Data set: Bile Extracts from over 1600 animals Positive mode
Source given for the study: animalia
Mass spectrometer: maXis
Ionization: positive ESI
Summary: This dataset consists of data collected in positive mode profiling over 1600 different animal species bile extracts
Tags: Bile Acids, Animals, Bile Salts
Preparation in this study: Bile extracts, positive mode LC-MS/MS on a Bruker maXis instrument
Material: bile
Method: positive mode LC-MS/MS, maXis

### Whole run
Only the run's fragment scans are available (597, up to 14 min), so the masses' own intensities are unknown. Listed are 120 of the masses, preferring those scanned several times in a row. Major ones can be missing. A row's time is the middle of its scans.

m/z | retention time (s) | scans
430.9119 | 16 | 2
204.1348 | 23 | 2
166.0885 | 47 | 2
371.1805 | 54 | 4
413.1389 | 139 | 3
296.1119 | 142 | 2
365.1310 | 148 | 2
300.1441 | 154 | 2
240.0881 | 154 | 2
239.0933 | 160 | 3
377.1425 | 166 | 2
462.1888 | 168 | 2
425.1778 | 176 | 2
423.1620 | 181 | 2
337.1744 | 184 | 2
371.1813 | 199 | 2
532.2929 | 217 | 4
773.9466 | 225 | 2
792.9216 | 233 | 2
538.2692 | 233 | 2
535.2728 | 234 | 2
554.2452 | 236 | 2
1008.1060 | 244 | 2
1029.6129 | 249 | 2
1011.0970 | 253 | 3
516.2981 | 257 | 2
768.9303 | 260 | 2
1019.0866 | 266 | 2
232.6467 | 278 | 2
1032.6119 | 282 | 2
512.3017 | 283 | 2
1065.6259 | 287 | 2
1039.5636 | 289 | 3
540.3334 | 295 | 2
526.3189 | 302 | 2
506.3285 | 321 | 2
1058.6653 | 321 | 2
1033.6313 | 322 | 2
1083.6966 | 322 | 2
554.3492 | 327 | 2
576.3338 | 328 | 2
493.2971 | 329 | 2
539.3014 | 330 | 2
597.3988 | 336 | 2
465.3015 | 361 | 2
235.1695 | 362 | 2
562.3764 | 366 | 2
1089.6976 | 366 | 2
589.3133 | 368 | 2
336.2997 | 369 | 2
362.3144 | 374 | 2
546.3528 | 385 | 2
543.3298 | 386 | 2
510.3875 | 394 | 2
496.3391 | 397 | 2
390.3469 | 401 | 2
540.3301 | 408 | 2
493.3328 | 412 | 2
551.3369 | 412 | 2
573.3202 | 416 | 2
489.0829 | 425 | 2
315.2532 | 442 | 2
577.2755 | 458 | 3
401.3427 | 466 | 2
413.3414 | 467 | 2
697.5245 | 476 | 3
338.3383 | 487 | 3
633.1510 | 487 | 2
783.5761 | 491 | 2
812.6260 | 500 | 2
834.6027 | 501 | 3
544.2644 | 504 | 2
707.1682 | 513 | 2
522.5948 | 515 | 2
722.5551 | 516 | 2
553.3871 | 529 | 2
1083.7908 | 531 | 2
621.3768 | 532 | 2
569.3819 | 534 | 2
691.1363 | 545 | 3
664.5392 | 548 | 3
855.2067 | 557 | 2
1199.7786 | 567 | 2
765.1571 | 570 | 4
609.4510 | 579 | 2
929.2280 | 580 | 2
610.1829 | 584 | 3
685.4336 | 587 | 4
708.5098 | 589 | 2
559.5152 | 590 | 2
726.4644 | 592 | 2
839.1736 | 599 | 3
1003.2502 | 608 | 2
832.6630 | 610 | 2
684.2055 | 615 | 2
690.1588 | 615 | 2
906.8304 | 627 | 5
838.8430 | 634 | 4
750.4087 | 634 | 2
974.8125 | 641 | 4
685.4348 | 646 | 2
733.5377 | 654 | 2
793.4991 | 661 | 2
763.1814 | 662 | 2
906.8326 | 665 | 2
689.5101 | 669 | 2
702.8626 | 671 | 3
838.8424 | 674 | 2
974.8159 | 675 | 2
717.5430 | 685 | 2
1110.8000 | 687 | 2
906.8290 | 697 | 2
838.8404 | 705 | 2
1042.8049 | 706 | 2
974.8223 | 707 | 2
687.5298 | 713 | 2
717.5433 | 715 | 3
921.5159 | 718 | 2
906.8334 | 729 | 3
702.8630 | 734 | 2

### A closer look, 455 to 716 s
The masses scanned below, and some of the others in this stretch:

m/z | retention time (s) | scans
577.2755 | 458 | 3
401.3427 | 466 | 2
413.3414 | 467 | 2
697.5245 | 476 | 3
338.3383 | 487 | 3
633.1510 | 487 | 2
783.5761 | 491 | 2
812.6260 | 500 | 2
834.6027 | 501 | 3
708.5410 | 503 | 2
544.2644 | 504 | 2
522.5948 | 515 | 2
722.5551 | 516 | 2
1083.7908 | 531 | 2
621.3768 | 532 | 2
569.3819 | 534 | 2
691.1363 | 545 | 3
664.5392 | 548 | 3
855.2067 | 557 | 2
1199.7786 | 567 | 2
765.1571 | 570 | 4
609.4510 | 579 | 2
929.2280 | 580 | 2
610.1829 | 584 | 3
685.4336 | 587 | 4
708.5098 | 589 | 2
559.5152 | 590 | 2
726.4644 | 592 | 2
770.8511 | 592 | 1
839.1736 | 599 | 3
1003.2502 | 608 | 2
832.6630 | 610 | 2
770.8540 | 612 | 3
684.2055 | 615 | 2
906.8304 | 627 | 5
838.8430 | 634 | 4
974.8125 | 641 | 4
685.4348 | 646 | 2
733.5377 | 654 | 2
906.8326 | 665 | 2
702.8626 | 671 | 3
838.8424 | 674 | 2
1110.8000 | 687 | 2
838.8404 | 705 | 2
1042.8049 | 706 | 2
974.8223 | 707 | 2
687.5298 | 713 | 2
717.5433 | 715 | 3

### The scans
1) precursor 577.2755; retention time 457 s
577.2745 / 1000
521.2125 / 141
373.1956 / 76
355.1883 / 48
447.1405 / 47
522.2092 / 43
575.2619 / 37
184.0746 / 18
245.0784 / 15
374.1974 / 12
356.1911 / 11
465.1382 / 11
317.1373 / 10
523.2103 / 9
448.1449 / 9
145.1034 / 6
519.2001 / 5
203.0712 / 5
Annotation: Likely formula C32H42O8 ([M+Na]+, ion C32H42NaO8+).
Peak assignments:
- 245.0784 C12H14NaO4+
- 355.1883 C20H28NaO4+
- 373.1956 C29H25+
- 447.1405 C24H24NaO7+ loss of C8H18O
- 521.2125 C28H34NaO8+ loss of C4H8
- 577.2745 C32H42NaO8+ (precursor)

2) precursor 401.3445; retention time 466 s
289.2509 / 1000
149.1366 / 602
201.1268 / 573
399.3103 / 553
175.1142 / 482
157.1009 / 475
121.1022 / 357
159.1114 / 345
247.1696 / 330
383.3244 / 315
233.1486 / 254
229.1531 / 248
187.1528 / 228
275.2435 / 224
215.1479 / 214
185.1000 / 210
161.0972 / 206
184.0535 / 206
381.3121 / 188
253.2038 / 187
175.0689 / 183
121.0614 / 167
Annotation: Low-mass fragments fit 121.1022 C9H13+. Formula: undetermined. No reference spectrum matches.

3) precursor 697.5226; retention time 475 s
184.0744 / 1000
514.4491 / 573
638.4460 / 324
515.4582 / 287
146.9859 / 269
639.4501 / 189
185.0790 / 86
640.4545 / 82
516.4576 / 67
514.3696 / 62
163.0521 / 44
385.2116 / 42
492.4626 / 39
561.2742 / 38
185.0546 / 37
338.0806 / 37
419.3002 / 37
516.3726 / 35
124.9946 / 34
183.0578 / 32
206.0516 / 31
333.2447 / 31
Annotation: Best ion formula, uncertain: C39H74N2O6P+.
Peak assignments:
- 146.9859 C4H4O4P+
- 184.0744 C5H15NO4P+
- 514.3696 C28H53NO5P+ loss of C11H21NO
- 639.4501 C35H64N2O6P+ loss of C4H10

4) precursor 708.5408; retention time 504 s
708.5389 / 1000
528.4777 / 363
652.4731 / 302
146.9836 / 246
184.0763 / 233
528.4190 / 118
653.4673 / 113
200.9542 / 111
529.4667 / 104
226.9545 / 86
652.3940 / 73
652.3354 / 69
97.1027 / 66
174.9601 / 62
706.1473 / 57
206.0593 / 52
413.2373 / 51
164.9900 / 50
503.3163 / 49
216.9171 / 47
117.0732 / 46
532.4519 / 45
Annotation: Precursor loses C6H12O6 to 528.4777. Low-mass fragments fit 97.1027 C7H13+. Formula: undetermined. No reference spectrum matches.

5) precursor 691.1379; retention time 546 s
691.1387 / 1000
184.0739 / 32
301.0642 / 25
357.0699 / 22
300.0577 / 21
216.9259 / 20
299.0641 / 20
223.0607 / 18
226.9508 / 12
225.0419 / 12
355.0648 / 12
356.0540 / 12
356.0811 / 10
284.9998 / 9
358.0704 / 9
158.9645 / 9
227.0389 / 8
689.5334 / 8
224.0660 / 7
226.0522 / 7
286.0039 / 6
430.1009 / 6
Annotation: Reads as inorganic or metal-containing ion. This scan alone may not settle the call.

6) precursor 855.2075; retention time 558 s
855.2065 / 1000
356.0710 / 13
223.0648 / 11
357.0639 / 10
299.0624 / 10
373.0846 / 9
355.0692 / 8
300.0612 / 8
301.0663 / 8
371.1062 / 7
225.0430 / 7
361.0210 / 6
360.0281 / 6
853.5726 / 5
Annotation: Best ion formula, uncertain: C42H40NaO18+. This scan alone may not settle the call.
Peak assignments:
- 355.0692 C15H15O10+
- 855.2065 C42H40NaO18+ (precursor)

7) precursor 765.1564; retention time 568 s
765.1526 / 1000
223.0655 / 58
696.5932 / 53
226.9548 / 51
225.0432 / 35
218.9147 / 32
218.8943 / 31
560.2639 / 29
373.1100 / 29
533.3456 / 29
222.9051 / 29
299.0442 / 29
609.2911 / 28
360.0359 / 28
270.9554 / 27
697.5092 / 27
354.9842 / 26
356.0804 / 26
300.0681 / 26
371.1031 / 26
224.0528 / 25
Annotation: Reads as siloxane background ion. This scan alone may not settle the call.

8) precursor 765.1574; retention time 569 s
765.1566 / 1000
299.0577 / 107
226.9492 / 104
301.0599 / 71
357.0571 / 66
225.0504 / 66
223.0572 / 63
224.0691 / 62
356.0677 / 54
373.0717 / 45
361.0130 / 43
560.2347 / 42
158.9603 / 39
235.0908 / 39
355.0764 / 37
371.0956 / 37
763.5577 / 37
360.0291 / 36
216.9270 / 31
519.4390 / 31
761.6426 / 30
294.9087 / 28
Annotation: Reads as siloxane background ion. This scan alone may not settle the call.

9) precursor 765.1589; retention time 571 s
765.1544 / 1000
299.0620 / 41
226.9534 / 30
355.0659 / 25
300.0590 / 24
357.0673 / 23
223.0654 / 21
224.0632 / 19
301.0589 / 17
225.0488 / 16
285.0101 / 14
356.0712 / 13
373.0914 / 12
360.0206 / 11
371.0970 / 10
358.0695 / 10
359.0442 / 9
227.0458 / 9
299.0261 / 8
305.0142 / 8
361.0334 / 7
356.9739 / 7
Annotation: Reads as siloxane background ion. This scan alone may not settle the call.

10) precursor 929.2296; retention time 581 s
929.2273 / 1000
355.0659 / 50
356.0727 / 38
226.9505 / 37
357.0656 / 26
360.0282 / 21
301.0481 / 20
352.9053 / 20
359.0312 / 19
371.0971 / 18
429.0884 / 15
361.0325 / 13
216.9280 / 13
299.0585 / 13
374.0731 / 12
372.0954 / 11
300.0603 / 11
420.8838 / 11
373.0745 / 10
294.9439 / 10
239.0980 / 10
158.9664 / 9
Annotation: Reads as siloxane background ion. This scan alone may not settle the call.

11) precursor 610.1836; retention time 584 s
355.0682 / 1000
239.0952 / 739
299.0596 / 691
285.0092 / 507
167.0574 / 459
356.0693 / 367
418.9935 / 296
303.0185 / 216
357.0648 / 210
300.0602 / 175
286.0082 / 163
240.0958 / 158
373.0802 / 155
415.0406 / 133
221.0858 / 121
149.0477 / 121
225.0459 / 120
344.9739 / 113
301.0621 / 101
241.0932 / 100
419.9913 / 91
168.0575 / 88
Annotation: Reads as siloxane background ion.

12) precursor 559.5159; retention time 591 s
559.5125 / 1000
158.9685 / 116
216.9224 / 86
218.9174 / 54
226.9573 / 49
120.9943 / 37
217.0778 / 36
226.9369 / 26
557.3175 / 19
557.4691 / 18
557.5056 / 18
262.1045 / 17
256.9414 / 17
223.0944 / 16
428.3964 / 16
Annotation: Reads as inorganic or metal-containing ion. This scan alone may not settle the call.

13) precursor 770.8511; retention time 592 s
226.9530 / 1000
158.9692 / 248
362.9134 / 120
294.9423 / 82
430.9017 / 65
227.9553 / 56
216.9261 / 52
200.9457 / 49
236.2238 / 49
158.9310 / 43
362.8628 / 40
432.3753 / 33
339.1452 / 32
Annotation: Reads as salt cluster ion.

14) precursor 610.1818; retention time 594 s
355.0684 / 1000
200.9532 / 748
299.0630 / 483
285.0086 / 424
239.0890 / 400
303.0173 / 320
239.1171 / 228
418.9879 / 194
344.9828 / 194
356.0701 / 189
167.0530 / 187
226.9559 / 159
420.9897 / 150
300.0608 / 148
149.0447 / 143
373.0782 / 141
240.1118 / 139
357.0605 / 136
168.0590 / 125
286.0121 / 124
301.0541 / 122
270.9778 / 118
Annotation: Reads as siloxane background ion. This scan alone may not settle the call.

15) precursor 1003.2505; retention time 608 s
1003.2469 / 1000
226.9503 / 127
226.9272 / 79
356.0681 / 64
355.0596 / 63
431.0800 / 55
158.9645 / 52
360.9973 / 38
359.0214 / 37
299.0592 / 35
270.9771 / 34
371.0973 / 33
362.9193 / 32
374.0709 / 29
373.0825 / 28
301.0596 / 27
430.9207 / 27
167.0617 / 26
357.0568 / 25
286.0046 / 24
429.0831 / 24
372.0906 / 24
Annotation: Reads as siloxane background ion. This scan alone may not settle the call.

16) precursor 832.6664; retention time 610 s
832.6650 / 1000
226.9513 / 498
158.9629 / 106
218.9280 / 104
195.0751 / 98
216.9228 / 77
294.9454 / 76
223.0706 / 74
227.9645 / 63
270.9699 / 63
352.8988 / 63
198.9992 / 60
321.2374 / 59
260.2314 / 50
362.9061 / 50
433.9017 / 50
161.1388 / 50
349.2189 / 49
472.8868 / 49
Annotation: Best ion formula, uncertain: C48H91NNaO8+. This ion alone may not settle the call.

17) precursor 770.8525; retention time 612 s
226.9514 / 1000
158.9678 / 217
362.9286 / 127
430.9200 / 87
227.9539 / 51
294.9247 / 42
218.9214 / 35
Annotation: Reads as salt cluster ion. This scan alone may not settle the call.

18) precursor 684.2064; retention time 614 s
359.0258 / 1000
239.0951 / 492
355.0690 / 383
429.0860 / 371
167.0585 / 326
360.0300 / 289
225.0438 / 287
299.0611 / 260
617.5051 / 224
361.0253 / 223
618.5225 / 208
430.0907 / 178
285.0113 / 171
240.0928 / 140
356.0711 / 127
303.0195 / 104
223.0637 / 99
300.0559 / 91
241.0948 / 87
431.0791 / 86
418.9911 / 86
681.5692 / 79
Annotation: Reads as siloxane background ion. This scan alone may not settle the call.

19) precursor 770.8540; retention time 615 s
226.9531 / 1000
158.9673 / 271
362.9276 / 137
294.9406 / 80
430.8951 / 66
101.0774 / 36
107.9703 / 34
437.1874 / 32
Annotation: Reads as salt cluster ion.

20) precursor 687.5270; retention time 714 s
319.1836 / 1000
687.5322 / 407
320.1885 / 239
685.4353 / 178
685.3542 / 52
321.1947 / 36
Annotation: Tentative formulas, best first: C41H71N2O6+ 0.09. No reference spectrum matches.

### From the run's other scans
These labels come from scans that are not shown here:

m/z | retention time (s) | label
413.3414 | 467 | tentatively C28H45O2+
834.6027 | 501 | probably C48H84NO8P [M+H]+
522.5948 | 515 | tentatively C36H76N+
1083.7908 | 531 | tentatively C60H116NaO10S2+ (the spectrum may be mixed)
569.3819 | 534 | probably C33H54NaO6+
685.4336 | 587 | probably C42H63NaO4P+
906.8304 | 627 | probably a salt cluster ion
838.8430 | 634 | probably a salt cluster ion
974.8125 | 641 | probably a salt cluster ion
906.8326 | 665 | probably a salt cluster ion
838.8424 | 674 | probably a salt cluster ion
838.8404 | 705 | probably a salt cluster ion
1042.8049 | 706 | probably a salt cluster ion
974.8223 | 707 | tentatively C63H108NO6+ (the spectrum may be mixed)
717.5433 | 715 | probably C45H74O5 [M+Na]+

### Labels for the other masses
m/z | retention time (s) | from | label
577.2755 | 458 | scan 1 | probably C32H42O8 [M+Na]+
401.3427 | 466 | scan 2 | no label
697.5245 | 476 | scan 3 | tentatively C39H74N2O6P+
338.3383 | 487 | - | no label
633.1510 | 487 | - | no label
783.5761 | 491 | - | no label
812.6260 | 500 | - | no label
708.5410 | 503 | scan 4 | no label
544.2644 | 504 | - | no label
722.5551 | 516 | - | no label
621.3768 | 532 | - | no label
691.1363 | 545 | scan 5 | probably an inorganic or metal-containing ion
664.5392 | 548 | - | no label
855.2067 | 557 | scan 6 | tentatively C42H40NaO18+
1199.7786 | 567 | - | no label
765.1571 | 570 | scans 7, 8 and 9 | probably a siloxane background ion
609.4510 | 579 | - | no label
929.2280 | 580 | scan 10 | probably a siloxane background ion
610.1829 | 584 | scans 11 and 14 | probably a siloxane background ion
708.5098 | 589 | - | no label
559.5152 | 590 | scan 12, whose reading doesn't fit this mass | no label
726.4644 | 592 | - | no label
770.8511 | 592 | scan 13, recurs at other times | probably a salt cluster ion (perhaps background, or a peak's tail)
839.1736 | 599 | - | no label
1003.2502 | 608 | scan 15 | probably a siloxane background ion
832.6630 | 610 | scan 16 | tentatively C48H91NNaO8+
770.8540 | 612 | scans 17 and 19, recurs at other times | probably a salt cluster ion (perhaps background, or a peak's tail)
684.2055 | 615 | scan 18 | probably a siloxane background ion
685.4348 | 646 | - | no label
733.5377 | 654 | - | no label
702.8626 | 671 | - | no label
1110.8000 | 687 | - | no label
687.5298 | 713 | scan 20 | no label